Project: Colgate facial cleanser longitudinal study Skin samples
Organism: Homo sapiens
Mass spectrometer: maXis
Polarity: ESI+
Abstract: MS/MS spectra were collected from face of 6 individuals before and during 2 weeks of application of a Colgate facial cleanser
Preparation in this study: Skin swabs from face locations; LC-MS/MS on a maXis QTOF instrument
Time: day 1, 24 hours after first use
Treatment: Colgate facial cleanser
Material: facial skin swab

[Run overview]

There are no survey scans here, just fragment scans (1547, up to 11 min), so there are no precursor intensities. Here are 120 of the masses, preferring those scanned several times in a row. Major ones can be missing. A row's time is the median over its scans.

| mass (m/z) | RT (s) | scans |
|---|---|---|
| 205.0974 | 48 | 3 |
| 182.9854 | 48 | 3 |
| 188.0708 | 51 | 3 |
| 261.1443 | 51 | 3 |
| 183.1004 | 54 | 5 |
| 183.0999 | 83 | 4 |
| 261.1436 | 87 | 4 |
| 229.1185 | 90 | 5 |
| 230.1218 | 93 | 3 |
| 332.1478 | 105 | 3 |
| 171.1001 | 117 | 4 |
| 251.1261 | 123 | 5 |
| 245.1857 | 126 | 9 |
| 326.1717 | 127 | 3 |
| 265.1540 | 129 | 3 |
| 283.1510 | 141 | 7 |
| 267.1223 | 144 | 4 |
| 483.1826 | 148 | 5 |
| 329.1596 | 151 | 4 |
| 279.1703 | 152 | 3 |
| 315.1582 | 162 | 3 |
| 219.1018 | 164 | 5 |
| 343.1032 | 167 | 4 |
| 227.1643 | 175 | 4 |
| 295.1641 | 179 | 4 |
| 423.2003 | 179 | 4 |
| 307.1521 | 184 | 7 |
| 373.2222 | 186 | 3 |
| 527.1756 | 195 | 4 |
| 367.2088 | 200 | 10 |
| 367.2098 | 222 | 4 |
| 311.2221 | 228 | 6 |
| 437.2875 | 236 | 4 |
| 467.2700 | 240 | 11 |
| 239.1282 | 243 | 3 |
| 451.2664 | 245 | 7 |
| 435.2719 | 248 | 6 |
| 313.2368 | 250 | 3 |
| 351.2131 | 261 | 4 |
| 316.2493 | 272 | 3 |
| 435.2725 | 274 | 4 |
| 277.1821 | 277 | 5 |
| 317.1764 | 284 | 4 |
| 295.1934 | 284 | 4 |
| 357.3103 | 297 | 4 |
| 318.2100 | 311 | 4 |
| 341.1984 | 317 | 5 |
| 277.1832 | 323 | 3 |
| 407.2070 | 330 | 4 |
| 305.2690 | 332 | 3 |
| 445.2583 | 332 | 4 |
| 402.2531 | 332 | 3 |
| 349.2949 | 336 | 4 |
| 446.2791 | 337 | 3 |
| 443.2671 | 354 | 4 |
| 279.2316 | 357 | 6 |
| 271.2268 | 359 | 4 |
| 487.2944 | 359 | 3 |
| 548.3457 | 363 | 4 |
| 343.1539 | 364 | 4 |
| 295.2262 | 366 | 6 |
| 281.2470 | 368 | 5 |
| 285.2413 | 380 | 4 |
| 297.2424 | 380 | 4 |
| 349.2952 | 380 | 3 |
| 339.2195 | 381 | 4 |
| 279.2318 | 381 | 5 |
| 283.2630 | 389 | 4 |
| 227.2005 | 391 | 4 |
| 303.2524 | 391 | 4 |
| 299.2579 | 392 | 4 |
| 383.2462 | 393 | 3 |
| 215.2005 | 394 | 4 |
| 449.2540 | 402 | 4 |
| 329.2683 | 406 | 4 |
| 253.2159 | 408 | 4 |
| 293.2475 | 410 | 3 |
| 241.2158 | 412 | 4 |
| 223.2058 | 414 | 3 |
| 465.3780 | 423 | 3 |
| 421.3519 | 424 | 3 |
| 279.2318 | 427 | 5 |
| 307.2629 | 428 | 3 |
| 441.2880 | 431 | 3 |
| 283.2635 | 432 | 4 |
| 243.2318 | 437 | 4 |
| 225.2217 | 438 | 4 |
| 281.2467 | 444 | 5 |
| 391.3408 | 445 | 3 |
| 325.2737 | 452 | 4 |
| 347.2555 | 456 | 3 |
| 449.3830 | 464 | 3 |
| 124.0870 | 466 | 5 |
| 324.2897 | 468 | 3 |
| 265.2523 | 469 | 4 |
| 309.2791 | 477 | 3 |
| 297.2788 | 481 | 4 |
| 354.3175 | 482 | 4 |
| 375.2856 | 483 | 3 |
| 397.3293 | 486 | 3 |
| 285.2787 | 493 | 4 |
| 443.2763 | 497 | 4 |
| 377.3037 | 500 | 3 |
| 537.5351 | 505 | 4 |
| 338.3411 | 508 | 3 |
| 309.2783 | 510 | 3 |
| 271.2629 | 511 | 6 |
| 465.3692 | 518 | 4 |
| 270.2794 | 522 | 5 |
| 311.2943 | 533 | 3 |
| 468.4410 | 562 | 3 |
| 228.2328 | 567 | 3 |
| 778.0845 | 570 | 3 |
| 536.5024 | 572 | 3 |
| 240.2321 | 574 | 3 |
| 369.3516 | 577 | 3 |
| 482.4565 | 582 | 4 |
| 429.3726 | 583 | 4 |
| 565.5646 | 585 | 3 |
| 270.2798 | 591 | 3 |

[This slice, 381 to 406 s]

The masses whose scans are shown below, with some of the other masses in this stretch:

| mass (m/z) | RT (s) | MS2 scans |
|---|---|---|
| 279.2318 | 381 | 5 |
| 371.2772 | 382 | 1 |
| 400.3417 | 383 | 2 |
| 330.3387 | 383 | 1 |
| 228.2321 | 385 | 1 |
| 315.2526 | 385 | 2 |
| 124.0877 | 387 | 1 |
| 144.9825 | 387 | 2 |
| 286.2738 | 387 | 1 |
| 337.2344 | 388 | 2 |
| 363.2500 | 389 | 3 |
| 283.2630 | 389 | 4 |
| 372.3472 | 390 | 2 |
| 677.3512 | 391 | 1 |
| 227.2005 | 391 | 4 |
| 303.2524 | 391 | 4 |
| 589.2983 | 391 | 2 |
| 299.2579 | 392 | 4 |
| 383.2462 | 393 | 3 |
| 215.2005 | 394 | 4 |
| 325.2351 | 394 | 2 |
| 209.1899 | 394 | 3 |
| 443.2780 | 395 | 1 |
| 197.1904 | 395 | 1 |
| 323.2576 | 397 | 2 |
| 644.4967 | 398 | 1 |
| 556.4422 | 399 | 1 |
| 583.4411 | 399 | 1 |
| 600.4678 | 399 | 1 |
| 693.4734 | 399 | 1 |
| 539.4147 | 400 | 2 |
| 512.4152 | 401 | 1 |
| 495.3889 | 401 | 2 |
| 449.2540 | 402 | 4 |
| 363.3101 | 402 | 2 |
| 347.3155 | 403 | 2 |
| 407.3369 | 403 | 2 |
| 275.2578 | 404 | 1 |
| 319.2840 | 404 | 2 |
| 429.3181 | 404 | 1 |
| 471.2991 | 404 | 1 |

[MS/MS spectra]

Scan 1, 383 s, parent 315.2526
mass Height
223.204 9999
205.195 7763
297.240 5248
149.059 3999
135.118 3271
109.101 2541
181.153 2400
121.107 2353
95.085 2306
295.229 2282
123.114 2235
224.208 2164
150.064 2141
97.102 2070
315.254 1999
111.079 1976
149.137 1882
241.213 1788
A weak lead: MG 15:1, C18H34O4, [M+H]+.

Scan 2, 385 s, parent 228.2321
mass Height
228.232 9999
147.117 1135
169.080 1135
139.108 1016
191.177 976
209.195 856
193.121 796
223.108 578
Ion formula probably C14H30NO+.

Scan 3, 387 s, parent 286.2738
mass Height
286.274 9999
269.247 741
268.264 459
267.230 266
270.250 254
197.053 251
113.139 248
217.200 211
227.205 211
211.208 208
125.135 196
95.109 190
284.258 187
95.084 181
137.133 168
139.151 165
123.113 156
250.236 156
Composition C17H36NO2+; not identified further.

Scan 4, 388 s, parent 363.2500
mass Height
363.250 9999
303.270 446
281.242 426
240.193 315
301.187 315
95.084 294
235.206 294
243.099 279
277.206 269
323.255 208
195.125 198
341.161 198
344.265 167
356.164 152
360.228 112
Ion formula probably C20H36NaO4+. This scan alone may not settle the call.

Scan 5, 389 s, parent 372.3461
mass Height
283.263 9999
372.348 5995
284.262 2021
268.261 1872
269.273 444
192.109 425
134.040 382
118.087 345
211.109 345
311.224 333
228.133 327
Ion formula probably C22H46NO3+. This scan alone may not settle the call. Confidence 0.80.
Fragment ions:
268.261 C17H34NO+ loss of C5H12O2
283.263 C18H35O2+ loss of C4H11NO
372.348 C22H46NO3+ precursor

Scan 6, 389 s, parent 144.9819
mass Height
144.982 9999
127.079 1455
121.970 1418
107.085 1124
Ion formula probably C5H2N2NaS+. This scan alone may not settle the call.

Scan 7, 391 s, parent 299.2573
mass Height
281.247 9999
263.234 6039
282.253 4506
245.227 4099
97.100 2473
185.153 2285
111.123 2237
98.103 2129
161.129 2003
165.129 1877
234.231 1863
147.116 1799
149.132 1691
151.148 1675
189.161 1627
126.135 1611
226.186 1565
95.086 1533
Composition C18H35O3+; not identified further.

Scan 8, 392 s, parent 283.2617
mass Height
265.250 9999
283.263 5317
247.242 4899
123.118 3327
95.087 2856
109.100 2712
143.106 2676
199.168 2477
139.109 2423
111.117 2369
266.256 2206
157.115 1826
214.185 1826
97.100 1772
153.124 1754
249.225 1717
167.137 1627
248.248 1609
Composition C18H35O2+; not identified further.

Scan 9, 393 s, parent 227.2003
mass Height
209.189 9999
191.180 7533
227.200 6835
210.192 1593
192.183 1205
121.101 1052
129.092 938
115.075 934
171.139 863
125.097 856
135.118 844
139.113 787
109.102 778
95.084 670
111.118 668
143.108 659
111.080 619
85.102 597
[M+H]+ of C14H26O2; a weak lead is delta-Tetradecalactone, CCCCCCCCCC1CCCC(=O)O1 or something close to it. Confidence 0.51. Class: Lactones.
Fragment ions:
85.102 C6H13+ loss of C8H14O2
95.084 C7H11+ loss of C7H16O2
109.102 C8H13+ loss of C6H14O2
111.080 C7H11O+ loss of C7H16O
111.118 C8H15+ loss of C6H12O2
115.075 C6H11O2+ loss of C8H16
121.101 C9H13+
129.092 C7H13O2+ loss of C7H14
171.139 C10H19O2+ loss of C4H8
191.180 C14H23+ loss of 2 H2O
209.189 C14H25O+ loss of H2O
227.200 C14H27O2+ precursor
Structure candidates for C14H26O2 [M+H]+, most likely first:
delta-Tetradecalactone, CCCCCCCCCC1CCCC(=O)O1 0.20
gamma-Tetradecalactone, CCCCCCCCCCC1CCC(=O)O1 0.07
8-heptyloxocan-2-one, CCCCCCCC1CCCCCC(=O)O1 0.04
not listed 0.69

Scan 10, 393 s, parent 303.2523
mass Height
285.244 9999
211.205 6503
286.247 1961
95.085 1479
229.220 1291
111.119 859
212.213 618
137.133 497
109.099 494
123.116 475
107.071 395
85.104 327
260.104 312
A weak lead: MG 14:0, C17H34O4, [M+H]+. Confidence 0.54.
Fragment ions:
95.085 C7H11+
123.116 C9H15+
137.133 C10H17+
211.205 C14H27O+ loss of C3H8O3
285.244 C17H33O3+ loss of H2O

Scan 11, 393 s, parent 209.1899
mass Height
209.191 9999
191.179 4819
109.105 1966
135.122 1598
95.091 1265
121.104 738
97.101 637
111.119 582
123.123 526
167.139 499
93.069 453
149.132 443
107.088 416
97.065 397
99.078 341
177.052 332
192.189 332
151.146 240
Composition C14H25O+; not identified further. This scan alone may not settle the call.

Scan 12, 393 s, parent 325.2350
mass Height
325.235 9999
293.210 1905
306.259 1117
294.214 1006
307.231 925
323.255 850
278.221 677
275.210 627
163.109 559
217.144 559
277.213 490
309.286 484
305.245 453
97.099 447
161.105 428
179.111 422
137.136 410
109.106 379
Comes out with scan 10, and together they fit one molecule, C17H34O4, as [M+H]+ there and [M+Na]+ here. From this scan alone: Composition C19H33O4+; not identified further. This scan alone may not settle the call.

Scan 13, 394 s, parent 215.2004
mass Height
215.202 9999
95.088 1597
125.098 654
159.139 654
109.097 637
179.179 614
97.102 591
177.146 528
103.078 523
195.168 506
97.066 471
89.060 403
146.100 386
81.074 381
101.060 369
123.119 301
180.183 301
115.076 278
Ion C13H27O2+, likely [M+H]+ of C13H26O2; structure open.

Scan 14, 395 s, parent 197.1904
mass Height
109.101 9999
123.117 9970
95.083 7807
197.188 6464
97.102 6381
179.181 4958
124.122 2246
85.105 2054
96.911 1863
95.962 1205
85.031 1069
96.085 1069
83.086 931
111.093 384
Composition C13H25O+; not identified further. This scan alone may not settle the call. Confidence 0.95.
Fragment ions:
83.086 C6H11+ loss of C7H14O
97.102 C7H13+ loss of C6H12O
109.101 C8H13+ loss of C5H12O
123.117 C9H15+ loss of C4H10O
197.188 C13H25O+ precursor

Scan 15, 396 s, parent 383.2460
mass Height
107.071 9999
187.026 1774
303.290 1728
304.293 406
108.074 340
[M+H]+ of C18H38O6S; probably 2-(2-tetradecoxyethoxy)ethyl hydrogen sulfate, CCCCCCCCCCCCCCOCCOCCOS(=O)(=O)O or a near isomer. Confidence 0.75. Class: Organic sulfuric acids and derivatives.
Fragment ions:
107.071 C4H11O3+
187.026 C4H11O6S+ loss of C14H28
303.290 C18H39O3+ loss of SO3

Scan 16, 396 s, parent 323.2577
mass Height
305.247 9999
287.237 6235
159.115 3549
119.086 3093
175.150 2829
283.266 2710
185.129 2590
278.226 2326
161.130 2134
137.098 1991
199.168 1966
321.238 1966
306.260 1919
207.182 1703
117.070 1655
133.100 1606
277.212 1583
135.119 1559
Formula candidates: C20H35O3+ 0.93. If C20H35O3+: assigned product ions: 305.247 C20H33O2+, 287.237 C20H31O+, 199.168 C12H23O2+, 159.115 C12H15+, 133.100 C10H13+, 119.086 C9H11+, 117.070 C9H9+. Precursor loses H2O to 305.247, 2 H2O to 287.237.

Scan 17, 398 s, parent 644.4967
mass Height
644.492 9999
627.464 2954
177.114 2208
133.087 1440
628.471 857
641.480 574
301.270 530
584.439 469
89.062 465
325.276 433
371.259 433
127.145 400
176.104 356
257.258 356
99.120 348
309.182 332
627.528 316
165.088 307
Composition C32H70NO11+; not identified further. This scan alone may not settle the call. Confidence 0.96.
Fragment ions:
584.439 C29H62NO10+ loss of C3H8O
627.464 C32H67O11+ loss of NH3
644.492 C32H70NO11+ precursor

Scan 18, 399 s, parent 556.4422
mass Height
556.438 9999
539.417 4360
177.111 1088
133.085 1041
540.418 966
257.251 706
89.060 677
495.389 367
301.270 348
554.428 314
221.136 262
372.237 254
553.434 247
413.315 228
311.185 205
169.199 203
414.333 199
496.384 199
[M+NH4]+ of C28H58O9; a weak lead is Octaethylene glycol monododecyl ether, CCCCCCCCCCCCOCCOCCOCCOCCOCCOCCOCCOCCO or something close to it. Confidence 0.58. Class: Organooxygen compounds.
Fragment ions:
89.060 C4H9O2+
133.085 C6H13O3+
177.111 C8H17O4+
495.389 C26H55O8+ loss of C2H7NO
496.384 C25H54NO8+ loss of C3H8O
539.417 C28H59O9+ loss of NH3
556.438 C28H62NO9+ precursor

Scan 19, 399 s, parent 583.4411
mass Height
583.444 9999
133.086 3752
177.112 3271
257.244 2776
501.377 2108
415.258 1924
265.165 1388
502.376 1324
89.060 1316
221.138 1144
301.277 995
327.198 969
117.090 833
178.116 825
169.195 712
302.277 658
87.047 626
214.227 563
[M+H]+ of C30H62O10; a weak lead is Polidocanol, CCCCCCCCCCCCOCCOCCOCCOCCOCCOCCOCCOCCOCCO or something close to it. Confidence 0.61. Class: Organooxygen compounds.
Fragment ions:
89.060 C4H9O2+
117.090 C6H13O2+
133.086 C6H13O3+
169.195 C12H25+
177.112 C8H17O4+
221.138 C10H21O5+
265.165 C12H25O6+
327.198 C14H31O8+
501.377 C28H53O7+
583.444 C30H63O10+ precursor

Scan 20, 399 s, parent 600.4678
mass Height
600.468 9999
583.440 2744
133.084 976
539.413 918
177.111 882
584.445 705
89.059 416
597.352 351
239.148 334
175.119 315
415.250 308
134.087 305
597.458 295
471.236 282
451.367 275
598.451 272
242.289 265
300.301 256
Elutes with scan 19, and the two masses fit one molecule, C30H62O10, as [M+H]+ there and [M+NH4]+ here. [M+NH4]+ of C30H62O10; a weak lead is Polidocanol, CCCCCCCCCCCCOCCOCCOCCOCCOCCOCCOCCOCCOCCO or something close to it. Confidence 0.61.
Fragment ions:
89.059 C4H9O2+
177.111 C8H17O4+
239.148 C10H23O6+
539.413 C28H59O9+ loss of C2H7NO
583.440 C30H63O10+ loss of NH3
600.468 C30H66NO10+ precursor

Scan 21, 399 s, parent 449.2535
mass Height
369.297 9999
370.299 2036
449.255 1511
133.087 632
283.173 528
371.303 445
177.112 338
[M+Na]+ of C20H42O7S; probably 2-[2-(2-tetradecoxyethoxy)ethoxy]ethyl hydrogen sulfate, CCCCCCCCCCCCCCOCCOCCOCCOS(=O)(=O)O or a near isomer. Confidence 0.79. Class: Organic sulfuric acids and derivatives.
Fragment ions:
133.087 C6H13O3+
283.173 C12H27O7+ loss of C8H15NaS
369.297 C20H42NaO4+ loss of SO3
449.255 C20H42NaO7S+ precursor

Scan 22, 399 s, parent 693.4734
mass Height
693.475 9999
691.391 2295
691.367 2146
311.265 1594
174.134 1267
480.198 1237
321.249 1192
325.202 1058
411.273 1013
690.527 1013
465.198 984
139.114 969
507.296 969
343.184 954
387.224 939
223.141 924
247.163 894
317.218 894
Ion formula probably C34H70NaO12+. This ion alone may not settle the call. Some main peaks are unassigned, so the spectrum may be mixed.

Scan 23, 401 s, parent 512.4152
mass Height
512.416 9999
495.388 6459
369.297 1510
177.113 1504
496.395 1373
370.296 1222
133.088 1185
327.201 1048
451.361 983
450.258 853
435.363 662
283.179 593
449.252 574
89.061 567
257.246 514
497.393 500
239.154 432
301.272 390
[M+NH4]+ of C26H54O8; a weak lead is Dodecylheptaglycol, CCCCCCCCCCCCOCCOCCOCCOCCOCCOCCOCCO or something close to it. Confidence 0.63. Class: Organooxygen compounds. This scan alone may not settle the call.
Fragment ions:
177.113 C8H17O4+
257.246 C16H33O2+
327.201 C14H31O8+ loss of C12H27N
451.361 C24H51O7+ loss of C2H7NO
495.388 C26H55O8+ loss of NH3
512.416 C26H58NO8+ precursor

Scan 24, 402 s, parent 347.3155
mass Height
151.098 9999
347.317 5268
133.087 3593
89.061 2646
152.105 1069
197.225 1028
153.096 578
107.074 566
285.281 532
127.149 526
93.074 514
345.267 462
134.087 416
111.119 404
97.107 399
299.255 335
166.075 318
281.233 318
Ion formula probably C20H43O4+. This scan alone may not settle the call.

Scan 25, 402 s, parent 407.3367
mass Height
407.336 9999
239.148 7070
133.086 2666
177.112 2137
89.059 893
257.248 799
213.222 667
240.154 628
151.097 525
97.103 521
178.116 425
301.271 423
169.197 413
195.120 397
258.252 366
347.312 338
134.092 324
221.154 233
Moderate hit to Laureth-5, CCCCCCCCCCCCOCCOCCOCCOCCOCCO; C22H46O6 as [M+H]+. The formula is firmer than the structure. Branching and double-bond position are not determined by this spectrum. Class: Organic oxygen compounds / Organooxygen compounds.
Fragment ions:
151.097 C6H15O4+
239.148 C10H23O6+ loss of C12H24
407.336 C22H47O6+ precursor

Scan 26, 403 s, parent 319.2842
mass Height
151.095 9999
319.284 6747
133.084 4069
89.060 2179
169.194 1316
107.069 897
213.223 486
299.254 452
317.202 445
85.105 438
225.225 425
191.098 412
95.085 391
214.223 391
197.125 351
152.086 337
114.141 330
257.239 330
Ion C18H39O4+, likely [M+H]+ of C18H38O4; structure open. This scan alone may not settle the call. Confidence 0.74.
Fragment ions:
107.069 C4H11O3+
151.095 C6H15O4+ loss of C12H24
169.194 C12H25+ loss of C6H14O4
319.284 C18H39O4+ precursor

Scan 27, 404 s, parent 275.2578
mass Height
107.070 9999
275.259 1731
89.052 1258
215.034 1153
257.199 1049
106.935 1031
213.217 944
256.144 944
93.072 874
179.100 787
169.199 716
Ion formula probably C16H35O3+. Confidence 0.68.
Fragment ions:
107.070 C4H11O3+ loss of C12H24
275.259 C16H35O3+ precursor
Structure candidates for C16H34O3 [M+H]+, most likely first:
2-(2-dodecoxyethoxy)ethanol, CCCCCCCCCCCCOCCOCCO 0.20
not listed 0.80

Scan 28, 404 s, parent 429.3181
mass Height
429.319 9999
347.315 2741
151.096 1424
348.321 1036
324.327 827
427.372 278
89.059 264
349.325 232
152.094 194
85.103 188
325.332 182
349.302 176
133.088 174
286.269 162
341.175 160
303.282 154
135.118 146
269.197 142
Appears at about the same time as scan 25, and the two masses fit one molecule, C22H46O6, as [M+H]+ there and [M+Na]+ here. [M+Na]+ of C22H46O6; a weak lead is Laureth-5, CCCCCCCCCCCCOCCOCCOCCOCCOCCO or something close to it. This ion alone may not settle the call. Confidence 0.70.
Fragment ions:
135.118 C10H15+
151.096 C6H15O4+
347.315 C20H43O4+ loss of C2H3NaO2
429.319 C22H46NaO6+ precursor

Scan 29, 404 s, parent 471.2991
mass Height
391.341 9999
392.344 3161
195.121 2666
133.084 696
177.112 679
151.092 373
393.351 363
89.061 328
[M+H]+ of C22H46O8S; probably CCCCCCCCCCCCCCOCCOCCOCCOCCOS(=O)(=O)O or a near isomer. Confidence 0.72. Class: Organic sulfuric acids and derivatives.
Fragment ions:
177.112 C8H17O4+
391.341 C22H47O5+ loss of SO3

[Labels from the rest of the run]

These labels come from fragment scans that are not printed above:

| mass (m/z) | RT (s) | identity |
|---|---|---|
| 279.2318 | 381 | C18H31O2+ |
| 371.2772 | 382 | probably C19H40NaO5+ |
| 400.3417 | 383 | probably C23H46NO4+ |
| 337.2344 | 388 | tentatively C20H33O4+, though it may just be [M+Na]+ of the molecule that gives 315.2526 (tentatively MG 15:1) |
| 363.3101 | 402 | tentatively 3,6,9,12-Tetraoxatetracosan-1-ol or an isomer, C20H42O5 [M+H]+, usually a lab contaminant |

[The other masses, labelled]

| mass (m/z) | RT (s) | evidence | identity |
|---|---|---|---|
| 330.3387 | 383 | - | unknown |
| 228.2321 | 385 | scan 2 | tentatively C14H30NO+ |
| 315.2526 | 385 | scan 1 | tentatively MG 15:1, C18H34O4 [M+H]+ |
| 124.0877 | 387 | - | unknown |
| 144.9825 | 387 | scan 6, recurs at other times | tentatively C5H2N2NaS+ (perhaps background, or a peak's tail) |
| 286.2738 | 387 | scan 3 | probably C17H36NO2+ |
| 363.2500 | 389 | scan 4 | tentatively C20H36NaO4+ |
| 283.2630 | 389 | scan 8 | probably C18H35O2+ |
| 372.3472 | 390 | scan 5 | tentatively C22H46NO3+ |
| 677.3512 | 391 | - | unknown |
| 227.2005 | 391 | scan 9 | tentatively delta-Tetradecalactone or an isomer, C14H26O2 [M+H]+ |
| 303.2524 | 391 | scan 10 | tentatively MG 14:0, C17H34O4 [M+H]+ |
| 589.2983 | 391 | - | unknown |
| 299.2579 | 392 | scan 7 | probably C18H35O3+ |
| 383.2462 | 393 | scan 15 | likely 2-(2-tetradecoxyethoxy)ethyl hydrogen sulfate or an isomer, C18H38O6S [M+H]+, usually a lab contaminant |
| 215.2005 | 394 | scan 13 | probably C13H26O2 [M+H]+ |
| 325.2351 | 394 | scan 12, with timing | probably C19H33O4+, though it may just be [M+Na]+ of the molecule that gives 303.2524 (tentatively MG 14:0) |
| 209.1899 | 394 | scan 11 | probably C14H25O+ |
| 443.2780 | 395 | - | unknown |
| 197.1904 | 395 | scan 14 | probably C13H25O+ |
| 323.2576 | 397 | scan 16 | unknown |
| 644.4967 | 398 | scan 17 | probably C32H70NO11+ |
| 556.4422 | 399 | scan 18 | tentatively Octaethylene glycol monododecyl ether or an isomer, C28H58O9 [M+NH4]+, usually a lab contaminant |
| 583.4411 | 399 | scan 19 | tentatively Polidocanol or an isomer, C30H62O10 [M+H]+, usually a lab contaminant |
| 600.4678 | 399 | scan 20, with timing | probably [M+NH4]+ of the molecule that gives 583.4411 (tentatively Polidocanol or an isomer), usually a lab contaminant |
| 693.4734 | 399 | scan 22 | tentatively C34H70NaO12+ (the spectrum may be mixed) |
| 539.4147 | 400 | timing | probably [M+H]+ of the molecule that gives 556.4422 (tentatively Octaethylene glycol monododecyl ether or an isomer), usually a lab contaminant |
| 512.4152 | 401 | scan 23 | tentatively Dodecylheptaglycol or an isomer, C26H54O8 [M+NH4]+, usually a lab contaminant |
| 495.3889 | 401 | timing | probably [M+H]+ of the molecule that gives 512.4152 (tentatively Dodecylheptaglycol or an isomer), usually a lab contaminant |
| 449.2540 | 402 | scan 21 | likely 2-[2-(2-tetradecoxyethoxy)ethoxy]ethyl hydrogen sulfate or an isomer, C20H42O7S [M+Na]+, usually a lab contaminant |
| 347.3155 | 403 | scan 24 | tentatively C20H43O4+ |
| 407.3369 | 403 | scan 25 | tentatively Laureth-5 or an isomer, C22H46O6 [M+H]+, usually a lab contaminant |
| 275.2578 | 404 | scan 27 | tentatively C16H35O3+ |
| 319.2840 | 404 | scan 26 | probably C18H38O4 [M+H]+ |
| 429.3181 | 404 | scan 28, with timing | probably [M+Na]+ of the molecule that gives 407.3369 (tentatively Laureth-5 or an isomer), usually a lab contaminant |
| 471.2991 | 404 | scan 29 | likely CCCCCCCCCCCCCCOCCOCCOCCOCCOS(=O)(=O)O or an isomer, C22H46O8S [M+H]+, usually a lab contaminant |

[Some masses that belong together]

- At 399 s, 2 masses probably come from one molecule, tentatively Octaethylene glycol monododecyl ether or an isomer (C28H58O9), usually a lab contaminant: 556.4422 [M+NH4]+ and 539.4147 [M+H]+.
- At 399 s, 2 masses probably come from one molecule, tentatively Polidocanol or an isomer (C30H62O10), usually a lab contaminant: 583.4411 [M+H]+ and 600.4678 [M+NH4]+.
- At 401 s, 2 masses probably come from one molecule, tentatively Dodecylheptaglycol or an isomer (C26H54O8), usually a lab contaminant: 512.4152 [M+NH4]+ and 495.3889 [M+H]+.
- At 403 s, 2 masses probably come from one molecule, tentatively Laureth-5 or an isomer (C22H46O6), usually a lab contaminant: 407.3369 [M+H]+ and 429.3181 [M+Na]+.